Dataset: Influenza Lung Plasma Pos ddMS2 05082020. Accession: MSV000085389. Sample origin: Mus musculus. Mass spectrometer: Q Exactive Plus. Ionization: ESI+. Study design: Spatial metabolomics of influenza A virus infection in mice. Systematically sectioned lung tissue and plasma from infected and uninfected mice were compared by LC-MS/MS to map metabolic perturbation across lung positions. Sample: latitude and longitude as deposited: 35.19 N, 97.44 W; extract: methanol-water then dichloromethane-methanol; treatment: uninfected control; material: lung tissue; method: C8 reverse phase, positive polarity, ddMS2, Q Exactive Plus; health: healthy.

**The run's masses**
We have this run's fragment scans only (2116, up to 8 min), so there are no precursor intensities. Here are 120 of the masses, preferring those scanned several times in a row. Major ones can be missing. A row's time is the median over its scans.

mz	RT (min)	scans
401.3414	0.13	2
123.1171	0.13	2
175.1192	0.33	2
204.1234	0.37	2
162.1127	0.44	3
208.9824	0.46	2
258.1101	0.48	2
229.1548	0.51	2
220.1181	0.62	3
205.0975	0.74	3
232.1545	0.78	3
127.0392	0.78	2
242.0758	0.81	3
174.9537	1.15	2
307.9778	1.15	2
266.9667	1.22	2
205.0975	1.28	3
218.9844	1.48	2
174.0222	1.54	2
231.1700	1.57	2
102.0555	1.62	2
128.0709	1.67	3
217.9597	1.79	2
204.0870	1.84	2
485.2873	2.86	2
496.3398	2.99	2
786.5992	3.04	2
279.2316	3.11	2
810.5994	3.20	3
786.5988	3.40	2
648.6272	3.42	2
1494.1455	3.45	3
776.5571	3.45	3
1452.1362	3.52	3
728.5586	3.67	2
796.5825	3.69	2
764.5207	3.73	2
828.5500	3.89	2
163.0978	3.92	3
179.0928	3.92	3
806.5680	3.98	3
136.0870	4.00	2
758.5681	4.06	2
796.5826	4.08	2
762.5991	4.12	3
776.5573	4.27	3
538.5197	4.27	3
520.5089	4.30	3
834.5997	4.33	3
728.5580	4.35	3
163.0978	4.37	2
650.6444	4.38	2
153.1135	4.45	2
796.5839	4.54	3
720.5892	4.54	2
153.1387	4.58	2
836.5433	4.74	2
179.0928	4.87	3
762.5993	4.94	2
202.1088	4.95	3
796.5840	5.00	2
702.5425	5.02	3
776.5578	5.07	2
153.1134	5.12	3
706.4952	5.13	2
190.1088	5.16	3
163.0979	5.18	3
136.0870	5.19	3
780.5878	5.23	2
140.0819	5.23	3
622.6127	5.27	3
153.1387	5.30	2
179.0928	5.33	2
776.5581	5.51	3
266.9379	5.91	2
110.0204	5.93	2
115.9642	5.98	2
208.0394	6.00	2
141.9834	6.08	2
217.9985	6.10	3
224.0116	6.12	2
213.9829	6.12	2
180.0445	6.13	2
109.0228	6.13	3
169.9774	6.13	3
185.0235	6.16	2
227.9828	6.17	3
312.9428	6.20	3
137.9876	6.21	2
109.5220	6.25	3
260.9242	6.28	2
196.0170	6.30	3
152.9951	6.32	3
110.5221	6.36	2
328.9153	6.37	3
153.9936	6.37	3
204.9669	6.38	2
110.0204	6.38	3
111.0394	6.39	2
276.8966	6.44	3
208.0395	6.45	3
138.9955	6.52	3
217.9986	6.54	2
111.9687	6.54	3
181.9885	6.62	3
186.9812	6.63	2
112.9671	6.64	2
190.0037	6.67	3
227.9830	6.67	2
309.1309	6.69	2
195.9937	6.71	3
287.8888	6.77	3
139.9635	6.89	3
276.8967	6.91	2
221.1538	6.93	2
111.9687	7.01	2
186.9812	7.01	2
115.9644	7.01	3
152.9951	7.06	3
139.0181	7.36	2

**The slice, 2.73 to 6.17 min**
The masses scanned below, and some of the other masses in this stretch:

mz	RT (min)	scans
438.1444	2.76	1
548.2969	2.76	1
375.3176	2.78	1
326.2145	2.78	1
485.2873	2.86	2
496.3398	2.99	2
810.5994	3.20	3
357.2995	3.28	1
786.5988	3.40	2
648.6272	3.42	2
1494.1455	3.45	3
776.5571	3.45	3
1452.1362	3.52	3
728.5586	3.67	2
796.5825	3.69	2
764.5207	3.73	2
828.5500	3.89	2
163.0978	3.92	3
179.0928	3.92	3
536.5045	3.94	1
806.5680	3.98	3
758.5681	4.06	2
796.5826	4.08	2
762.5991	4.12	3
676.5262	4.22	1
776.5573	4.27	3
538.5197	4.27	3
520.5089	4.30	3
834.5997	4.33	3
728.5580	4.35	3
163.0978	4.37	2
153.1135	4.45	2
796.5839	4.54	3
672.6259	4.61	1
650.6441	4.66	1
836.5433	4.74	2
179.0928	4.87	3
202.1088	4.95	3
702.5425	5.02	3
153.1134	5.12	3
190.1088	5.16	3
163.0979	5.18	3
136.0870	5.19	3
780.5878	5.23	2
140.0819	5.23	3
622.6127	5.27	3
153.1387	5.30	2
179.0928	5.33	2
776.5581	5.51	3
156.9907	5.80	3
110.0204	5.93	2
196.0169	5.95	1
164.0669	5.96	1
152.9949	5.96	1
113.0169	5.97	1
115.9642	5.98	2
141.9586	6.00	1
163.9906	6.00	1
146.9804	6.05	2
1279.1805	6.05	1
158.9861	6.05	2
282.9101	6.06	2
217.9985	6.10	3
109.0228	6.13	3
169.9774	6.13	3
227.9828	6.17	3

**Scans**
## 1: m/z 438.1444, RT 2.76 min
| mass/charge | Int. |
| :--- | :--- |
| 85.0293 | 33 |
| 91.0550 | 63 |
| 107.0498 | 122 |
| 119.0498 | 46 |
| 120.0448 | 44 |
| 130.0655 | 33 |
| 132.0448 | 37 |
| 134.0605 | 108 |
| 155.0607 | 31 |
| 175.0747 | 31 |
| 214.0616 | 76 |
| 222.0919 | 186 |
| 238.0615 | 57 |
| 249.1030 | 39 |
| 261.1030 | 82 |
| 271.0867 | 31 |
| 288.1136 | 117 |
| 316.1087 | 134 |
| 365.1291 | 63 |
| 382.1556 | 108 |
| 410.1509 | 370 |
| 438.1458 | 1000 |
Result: Likely formula C26H19N3O4 ([M+H]+, ion C26H20N3O4+).
Chance of each structure for C26H19N3O4 [M+H]+:
0.06 O=C1C(=Cc2ccc(O)cc2)N=C2C(Cc3cccc(O)c3)=NC(c3ccc(O)cc3)=CN12 (in silico)
0.06 O=C1C(=Cc2ccc(O)c(O)c2)N=C2C(Cc3ccccc3)=NC(c3ccc(O)cc3)=CN12 (in silico)
0.88 none of these
Annotated peaks:
85.0293 C4H5O2+
91.0550 C7H7+
107.0498 C7H7O+
119.0498 C8H7O+
120.0448 C7H6NO+
130.0655 C9H8N+
132.0448 C8H6NO+
134.0605 C8H8NO+
155.0607 C10H7N2+
214.0616 C11H8N3O2+
222.0919 C15H12NO+
249.1030 C16H13N2O+
261.1030 C17H13N2O+
316.1087 C19H14N3O2+
410.1509 C25H20N3O3+ (loss of CO)
438.1458 C26H20N3O4+ precursor

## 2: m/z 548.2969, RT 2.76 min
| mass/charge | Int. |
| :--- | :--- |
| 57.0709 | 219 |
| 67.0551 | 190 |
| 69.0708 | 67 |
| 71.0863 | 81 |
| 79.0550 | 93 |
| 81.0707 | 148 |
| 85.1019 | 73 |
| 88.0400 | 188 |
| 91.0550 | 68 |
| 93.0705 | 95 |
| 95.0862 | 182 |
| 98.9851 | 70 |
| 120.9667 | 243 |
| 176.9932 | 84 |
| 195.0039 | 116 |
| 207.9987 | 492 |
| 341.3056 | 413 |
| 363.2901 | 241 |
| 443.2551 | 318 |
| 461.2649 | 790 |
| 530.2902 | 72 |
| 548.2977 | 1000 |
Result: Composition C24H48NNaO9P+; not identified further. Likely class: Glycerophospholipids.
Annotated peaks:
57.0709 C4H9+
67.0551 C5H7+
69.0708 C5H9+
71.0863 C5H11+
79.0550 C6H7+
81.0707 C6H9+
85.1019 C6H13+
88.0400 C3H6NO2+
91.0550 C7H7+
93.0705 C7H9+
95.0862 C7H11+
176.9932 C3H7NaO5P+
195.0039 C3H9NaO6P+
207.9987 C3H8NNaO6P+
443.2551 C21H41NaO6P+
530.2902 C24H46NNaO8P+ (loss of H2O)
548.2977 C24H48NNaO9P+ precursor

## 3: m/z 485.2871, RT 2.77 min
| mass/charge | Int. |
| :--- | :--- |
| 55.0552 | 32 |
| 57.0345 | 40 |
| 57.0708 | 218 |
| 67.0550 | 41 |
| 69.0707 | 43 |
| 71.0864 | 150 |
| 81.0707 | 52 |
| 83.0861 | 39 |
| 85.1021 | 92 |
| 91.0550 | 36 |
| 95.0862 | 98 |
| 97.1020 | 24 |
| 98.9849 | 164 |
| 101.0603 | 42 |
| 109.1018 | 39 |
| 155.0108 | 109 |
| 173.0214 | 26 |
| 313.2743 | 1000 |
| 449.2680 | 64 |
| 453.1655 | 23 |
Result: Composition C22H46O9P+; not identified further.

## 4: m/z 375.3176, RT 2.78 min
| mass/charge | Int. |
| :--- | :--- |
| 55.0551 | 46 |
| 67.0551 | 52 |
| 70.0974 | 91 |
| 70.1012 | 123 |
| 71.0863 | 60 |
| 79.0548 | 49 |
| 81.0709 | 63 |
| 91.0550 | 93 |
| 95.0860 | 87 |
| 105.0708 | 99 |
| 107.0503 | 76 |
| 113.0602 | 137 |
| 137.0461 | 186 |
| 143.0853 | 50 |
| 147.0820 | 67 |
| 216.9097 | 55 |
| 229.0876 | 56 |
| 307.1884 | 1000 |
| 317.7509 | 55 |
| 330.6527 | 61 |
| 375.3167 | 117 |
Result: By mass alone: 113.0602 C6H9O2+, 107.0503 C7H7O+, 105.0708 C8H9+, 95.0860 C7H11+, 91.0550 C7H7+, 81.0709 C6H9+, 71.0863 C5H11+, 67.0551 C5H7+. No formula scored well. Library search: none.

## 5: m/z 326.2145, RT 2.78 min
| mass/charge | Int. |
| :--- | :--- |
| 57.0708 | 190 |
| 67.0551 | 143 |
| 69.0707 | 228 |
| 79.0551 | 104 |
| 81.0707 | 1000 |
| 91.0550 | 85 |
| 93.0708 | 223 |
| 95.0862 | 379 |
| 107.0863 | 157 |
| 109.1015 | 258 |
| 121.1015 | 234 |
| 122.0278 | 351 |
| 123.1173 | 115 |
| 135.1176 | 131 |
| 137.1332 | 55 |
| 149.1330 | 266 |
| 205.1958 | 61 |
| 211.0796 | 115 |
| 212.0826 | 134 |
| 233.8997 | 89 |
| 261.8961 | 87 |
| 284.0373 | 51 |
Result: [M+H]+ of C18H31NO2S; best candidate, uncertain: S-farnesylcysteine, CC(C)=CCCC(C)=CCCC(C)=CCSCC(N)C(=O)O. Likely class: Prenol lipids.
Chance of each structure for C18H31NO2S [M+H]+:
0.69 S-farnesylcysteine, CC(C)=CCCC(C)=CCCC(C)=CCSCC(N)C(=O)O
0.08 CC(C)=CCCC(C)=CCCC(C)=CCNC(CS)C(=O)O
0.23 none of these
Annotated peaks:
57.0708 C4H9+
67.0551 C5H7+
69.0707 C5H9+
79.0551 C6H7+
81.0707 C6H9+
91.0550 C7H7+
93.0708 C7H9+
95.0862 C7H11+
107.0863 C8H11+
109.1015 C8H13+
121.1015 C9H13+
122.0278 C3H8NO2S+
123.1173 C9H15+
135.1176 C10H15+
137.1332 C10H17+
149.1330 C11H17+
205.1958 C15H25+
211.0796 C11H15O2S+

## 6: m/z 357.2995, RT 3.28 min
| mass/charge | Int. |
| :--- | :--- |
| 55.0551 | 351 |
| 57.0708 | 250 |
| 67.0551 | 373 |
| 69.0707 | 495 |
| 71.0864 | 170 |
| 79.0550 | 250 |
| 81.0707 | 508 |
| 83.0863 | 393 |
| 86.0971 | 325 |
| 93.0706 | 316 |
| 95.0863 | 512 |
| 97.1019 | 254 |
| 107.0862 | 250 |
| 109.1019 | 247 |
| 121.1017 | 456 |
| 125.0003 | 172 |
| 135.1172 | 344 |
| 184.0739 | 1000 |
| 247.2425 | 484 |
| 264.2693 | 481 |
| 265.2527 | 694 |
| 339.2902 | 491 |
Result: Formula C21H40O4 ([M+H]+), rings plus double bonds: 2. No structure assigned.
Annotated peaks:
55.0551 C4H7+
57.0708 C4H9+
67.0551 C5H7+
69.0707 C5H9+
71.0864 C5H11+
79.0550 C6H7+
81.0707 C6H9+
83.0863 C6H11+
93.0706 C7H9+
95.0863 C7H11+
97.1019 C7H13+
107.0862 C8H11+
109.1019 C8H13+
121.1017 C9H13+
135.1172 C10H15+
247.2425 C18H31+
339.2902 C21H39O3+ (loss of H2O)

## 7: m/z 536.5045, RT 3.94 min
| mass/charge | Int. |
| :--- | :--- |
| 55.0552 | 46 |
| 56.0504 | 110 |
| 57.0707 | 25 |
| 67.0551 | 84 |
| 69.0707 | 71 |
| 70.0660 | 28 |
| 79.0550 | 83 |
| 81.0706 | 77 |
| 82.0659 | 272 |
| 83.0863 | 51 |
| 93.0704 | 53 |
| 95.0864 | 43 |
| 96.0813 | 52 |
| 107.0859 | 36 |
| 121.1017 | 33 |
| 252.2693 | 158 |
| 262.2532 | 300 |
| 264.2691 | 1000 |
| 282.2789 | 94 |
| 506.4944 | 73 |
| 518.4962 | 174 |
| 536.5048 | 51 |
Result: ceramide; Cer 18:1;O2/16:1; C34H65NO3; [M+H]+.
Annotated peaks:
55.0552 C4H7+
56.0504 C3H6N+
67.0551 C5H7+
69.0707 C5H9+
79.0550 C6H7+
81.0706 C6H9+
82.0659 C5H8N+
83.0863 C6H11+
93.0704 C7H9+
95.0864 C7H11+
96.0813 C6H10N+
252.2693 C17H34N+
264.2691 C18H34N+
506.4944 C33H64NO2+ (loss of CH2O)
518.4962 C34H64NO2+ (loss of H2O)
536.5048 C34H66NO3+ precursor

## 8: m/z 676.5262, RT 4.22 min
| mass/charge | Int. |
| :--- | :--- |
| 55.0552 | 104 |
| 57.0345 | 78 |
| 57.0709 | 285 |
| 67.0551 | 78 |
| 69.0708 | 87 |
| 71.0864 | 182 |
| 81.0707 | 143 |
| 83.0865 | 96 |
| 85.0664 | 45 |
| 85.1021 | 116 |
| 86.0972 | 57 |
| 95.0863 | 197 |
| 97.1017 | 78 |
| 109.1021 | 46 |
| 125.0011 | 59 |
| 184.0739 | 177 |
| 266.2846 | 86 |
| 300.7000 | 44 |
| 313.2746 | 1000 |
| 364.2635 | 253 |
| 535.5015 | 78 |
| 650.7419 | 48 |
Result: Composition C37H75NO7P+; not identified further. Likely class: Glycerophospholipids.
Annotated peaks:
55.0552 C4H7+
57.0345 C3H5O+
57.0709 C4H9+
67.0551 C5H7+
69.0708 C5H9+
71.0864 C5H11+
81.0707 C6H9+
83.0865 C6H11+
85.1021 C6H13+
86.0972 C5H12N+
95.0863 C7H11+
97.1017 C7H13+
109.1021 C8H13+
125.0011 C2H6O4P+
184.0739 C5H15NO4P+
313.2746 C19H37O3+
364.2635 C18H39NO4P+

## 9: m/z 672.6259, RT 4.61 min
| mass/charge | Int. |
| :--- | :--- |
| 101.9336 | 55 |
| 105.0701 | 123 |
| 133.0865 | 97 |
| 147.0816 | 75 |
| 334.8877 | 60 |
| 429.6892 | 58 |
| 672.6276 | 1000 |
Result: [M+Na]+ of Cer 42:1;O2, C42H83NO3. Another ion of the same compound would help confirm this.
Annotated peaks:
105.0701 C8H9+
147.0816 C10H11O+
672.6276 C42H83NNaO3+ precursor

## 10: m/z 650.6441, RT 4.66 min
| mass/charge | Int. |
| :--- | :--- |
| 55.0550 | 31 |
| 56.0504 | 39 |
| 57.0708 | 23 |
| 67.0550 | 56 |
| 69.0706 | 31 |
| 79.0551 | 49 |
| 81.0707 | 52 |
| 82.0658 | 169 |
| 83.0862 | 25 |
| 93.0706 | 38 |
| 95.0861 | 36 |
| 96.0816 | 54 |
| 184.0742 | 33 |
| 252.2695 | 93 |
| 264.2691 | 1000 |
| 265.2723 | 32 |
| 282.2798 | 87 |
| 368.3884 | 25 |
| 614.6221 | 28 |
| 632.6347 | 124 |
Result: Appears at about the same time as scan 9, and the two masses fit one molecule, C42H83NO3, as [M+Na]+ there and [M+H]+ here. Fragments are those of a ceramide. Mass fits Cer 18:1;O2/24:0, C42H83NO3, as [M+H]+. Double-bond positions are not determined.
Annotated peaks:
67.0550 C5H7+
79.0551 C6H7+
81.0707 C6H9+
82.0658 C5H8N+
96.0816 C6H10N+
252.2695 C17H34N+
264.2691 C18H34N+
282.2798 C18H36NO+

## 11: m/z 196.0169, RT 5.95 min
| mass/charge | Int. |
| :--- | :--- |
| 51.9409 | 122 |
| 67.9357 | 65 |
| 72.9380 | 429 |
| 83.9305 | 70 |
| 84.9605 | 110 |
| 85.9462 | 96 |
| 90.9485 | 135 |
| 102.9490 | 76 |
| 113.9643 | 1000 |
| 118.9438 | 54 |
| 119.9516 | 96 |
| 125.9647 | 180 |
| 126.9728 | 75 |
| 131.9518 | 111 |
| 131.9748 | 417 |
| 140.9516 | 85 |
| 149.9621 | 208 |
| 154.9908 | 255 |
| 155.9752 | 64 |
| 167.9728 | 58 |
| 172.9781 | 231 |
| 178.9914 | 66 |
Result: Reads as inorganic or metal-containing ion.

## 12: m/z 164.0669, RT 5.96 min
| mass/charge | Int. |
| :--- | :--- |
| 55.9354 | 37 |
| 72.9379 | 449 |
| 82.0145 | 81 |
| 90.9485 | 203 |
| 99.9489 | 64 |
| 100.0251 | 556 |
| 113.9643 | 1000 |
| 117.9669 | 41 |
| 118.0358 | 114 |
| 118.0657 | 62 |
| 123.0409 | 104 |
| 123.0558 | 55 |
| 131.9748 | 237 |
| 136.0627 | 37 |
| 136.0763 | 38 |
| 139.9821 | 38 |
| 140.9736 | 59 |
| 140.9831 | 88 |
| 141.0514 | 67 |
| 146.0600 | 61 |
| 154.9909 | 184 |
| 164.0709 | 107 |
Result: No formula scored well. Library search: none.

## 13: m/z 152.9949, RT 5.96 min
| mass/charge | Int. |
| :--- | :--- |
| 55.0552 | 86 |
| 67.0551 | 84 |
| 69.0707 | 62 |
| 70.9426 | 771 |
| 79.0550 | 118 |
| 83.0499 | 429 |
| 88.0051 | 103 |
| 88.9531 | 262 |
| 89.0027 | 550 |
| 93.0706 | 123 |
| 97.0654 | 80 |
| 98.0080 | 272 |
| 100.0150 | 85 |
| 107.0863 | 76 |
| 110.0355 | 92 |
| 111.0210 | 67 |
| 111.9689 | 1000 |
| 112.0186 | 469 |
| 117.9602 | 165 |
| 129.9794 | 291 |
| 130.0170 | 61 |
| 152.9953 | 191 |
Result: Reads as inorganic or metal-containing ion. A better scan would help confirm this.

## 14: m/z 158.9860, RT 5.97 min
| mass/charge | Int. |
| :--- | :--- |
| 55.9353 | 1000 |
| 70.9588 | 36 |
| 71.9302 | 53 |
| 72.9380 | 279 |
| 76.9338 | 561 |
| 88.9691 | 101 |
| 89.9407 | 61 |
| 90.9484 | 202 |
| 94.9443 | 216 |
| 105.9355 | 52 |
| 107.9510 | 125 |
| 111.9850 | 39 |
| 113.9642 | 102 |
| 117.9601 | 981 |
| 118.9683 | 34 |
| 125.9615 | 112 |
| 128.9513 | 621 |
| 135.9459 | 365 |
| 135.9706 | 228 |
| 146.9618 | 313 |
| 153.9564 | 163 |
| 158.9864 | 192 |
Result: Reads as inorganic or metal-containing ion.

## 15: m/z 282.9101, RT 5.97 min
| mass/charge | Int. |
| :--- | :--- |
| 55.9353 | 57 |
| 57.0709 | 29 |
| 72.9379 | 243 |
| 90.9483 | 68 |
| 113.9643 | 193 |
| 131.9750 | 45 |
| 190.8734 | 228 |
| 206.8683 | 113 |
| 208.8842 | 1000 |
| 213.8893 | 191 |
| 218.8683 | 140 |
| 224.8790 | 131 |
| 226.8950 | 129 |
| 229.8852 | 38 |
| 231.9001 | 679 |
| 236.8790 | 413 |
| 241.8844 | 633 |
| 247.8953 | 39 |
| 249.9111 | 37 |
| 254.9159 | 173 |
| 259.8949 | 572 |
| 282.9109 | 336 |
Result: Reads as inorganic or metal-containing ion.

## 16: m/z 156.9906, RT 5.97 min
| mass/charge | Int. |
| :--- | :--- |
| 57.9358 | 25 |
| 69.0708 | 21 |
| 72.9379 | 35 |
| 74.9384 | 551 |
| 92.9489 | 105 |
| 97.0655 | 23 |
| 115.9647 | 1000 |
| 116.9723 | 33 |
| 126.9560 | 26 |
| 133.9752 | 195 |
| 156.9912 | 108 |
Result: Reads as inorganic or metal-containing ion.

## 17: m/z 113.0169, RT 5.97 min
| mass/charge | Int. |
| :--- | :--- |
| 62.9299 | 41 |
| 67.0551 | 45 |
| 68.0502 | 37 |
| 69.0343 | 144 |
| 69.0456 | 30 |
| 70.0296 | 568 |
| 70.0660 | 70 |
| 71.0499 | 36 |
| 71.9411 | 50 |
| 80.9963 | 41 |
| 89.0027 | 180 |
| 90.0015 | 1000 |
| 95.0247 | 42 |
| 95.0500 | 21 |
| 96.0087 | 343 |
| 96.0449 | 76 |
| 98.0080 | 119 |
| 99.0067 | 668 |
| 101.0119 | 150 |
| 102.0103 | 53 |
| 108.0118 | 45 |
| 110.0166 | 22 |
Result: No formula scored well. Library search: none.

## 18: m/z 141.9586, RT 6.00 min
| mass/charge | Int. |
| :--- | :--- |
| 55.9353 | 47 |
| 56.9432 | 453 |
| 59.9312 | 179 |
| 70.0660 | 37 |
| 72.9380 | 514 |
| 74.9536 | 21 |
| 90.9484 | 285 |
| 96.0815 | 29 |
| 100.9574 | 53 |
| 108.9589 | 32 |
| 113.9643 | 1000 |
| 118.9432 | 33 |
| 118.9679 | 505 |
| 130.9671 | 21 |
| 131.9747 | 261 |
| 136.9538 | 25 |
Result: Reads as inorganic or metal-containing ion.

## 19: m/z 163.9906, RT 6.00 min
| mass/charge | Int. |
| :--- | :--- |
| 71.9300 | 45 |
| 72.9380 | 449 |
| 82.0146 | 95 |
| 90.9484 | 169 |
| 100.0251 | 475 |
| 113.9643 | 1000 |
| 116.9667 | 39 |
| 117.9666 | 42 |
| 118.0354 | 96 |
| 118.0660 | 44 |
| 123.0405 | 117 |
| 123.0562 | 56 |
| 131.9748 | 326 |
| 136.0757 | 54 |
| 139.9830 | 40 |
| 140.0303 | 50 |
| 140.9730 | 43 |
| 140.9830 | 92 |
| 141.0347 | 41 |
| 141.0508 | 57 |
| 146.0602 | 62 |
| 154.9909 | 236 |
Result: Reads as iron adduct ion (FeC5H6N3+).

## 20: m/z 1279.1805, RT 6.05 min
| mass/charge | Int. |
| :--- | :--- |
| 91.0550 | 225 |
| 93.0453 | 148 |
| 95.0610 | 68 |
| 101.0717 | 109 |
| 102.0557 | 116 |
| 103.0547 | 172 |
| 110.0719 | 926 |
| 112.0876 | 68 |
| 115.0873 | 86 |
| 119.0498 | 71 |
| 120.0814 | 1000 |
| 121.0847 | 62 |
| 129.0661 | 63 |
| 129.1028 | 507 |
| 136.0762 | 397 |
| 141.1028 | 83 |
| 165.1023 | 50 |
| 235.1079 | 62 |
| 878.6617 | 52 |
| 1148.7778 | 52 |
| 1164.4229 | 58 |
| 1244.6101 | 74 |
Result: By mass alone: 141.1028 C7H13N2O+, 129.1028 C6H13N2O+, 129.0661 C5H9N2O2+, 120.0814 C8H10N+, 115.0873 C5H11N2O+, 112.0876 C5H10N3+, 110.0719 C5H8N3+, 103.0547 C8H7+, 102.0557 C4H8NO2+, 101.0717 C4H9N2O+, 95.0610 C5H7N2+, 93.0453 C5H5N2+, 91.0550 C7H7+. Often a marker: 120.0814 (phenylalanine immonium), 110.0719 (histidine immonium), 91.0550 (benzyl or tropylium); isomers are possible. No formula scored well. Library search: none.

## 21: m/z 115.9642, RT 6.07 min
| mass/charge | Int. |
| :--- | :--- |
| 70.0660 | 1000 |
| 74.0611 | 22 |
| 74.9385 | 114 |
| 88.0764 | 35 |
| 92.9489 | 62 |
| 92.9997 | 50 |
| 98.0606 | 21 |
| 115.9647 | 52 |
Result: Reads as nickel adduct ion (NiC2H4NO+). A better scan would help confirm this.

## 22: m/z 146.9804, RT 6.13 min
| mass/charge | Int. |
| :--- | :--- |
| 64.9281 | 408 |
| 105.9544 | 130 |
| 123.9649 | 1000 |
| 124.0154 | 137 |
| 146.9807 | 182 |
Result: Reads as inorganic or metal-containing ion.

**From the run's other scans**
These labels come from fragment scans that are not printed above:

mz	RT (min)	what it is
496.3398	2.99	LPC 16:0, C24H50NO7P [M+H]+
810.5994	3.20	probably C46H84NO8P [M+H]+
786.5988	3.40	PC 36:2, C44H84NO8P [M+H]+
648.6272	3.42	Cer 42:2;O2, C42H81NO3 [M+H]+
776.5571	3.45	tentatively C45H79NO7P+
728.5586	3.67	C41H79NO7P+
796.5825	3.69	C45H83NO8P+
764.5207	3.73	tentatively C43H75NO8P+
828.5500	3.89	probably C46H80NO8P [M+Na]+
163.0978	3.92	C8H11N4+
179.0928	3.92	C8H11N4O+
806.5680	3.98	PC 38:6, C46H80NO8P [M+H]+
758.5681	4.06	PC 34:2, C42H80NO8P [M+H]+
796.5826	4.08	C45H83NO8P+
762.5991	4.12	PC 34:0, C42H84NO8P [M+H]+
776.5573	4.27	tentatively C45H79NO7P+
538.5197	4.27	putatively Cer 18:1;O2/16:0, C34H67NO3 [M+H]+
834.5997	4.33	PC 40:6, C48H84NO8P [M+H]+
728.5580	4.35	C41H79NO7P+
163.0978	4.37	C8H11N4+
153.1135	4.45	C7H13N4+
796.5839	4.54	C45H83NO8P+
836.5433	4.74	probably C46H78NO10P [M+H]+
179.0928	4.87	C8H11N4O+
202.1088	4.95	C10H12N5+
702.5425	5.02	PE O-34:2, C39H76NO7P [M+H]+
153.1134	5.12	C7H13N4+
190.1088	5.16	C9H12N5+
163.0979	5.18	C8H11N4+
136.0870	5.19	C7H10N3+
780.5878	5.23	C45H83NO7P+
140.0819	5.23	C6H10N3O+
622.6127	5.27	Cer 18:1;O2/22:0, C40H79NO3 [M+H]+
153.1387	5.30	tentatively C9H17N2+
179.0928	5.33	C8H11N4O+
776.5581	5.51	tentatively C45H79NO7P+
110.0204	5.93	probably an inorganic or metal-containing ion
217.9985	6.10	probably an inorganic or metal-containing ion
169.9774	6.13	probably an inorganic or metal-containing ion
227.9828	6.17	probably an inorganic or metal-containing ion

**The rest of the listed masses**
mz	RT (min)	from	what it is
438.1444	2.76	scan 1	probably C26H19N3O4 [M+H]+
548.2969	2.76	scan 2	C24H48NNaO9P+
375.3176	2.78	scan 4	no label
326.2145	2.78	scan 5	tentatively S-farnesylcysteine, C18H31NO2S [M+H]+
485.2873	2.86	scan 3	probably C22H46O9P+
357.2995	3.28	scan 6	probably C21H40O4 [M+H]+
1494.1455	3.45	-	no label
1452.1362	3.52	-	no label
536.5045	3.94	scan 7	Cer 18:1;O2/16:1, C34H65NO3 [M+H]+
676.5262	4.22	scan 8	C37H75NO7P+
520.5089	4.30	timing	probably [M+H-H2O]+ of the molecule that gives 538.5197 (putatively Cer 18:1;O2/16:0)
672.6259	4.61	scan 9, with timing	probably [M+Na]+ of the molecule that gives 650.6441 (Cer 18:1;O2/24:0)
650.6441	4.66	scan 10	Cer 18:1;O2/24:0, C42H83NO3 [M+H]+
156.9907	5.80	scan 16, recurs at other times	probably an inorganic or metal-containing ion (perhaps background, or a peak's tail)
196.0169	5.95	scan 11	probably an inorganic or metal-containing ion
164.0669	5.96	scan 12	no label
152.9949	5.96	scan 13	probably an inorganic or metal-containing ion
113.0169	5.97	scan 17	no label
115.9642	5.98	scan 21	probably a nickel adduct ion
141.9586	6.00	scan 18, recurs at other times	probably an inorganic or metal-containing ion (perhaps background, or a peak's tail)
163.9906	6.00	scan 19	probably an iron adduct ion
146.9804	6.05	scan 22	probably an inorganic or metal-containing ion
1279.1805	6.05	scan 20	no label
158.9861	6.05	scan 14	probably an inorganic or metal-containing ion
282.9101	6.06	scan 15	probably an inorganic or metal-containing ion
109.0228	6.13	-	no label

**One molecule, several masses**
- At 4.27 min, 2 masses probably come from one molecule, putatively Cer 18:1;O2/16:0 (C34H67NO3): 538.5197 [M+H]+ and 520.5089 [M+H-H2O]+.
- At 4.66 min, 2 masses probably come from one molecule, Cer 18:1;O2/24:0 (C42H83NO3): 650.6441 [M+H]+ and 672.6259 [M+Na]+.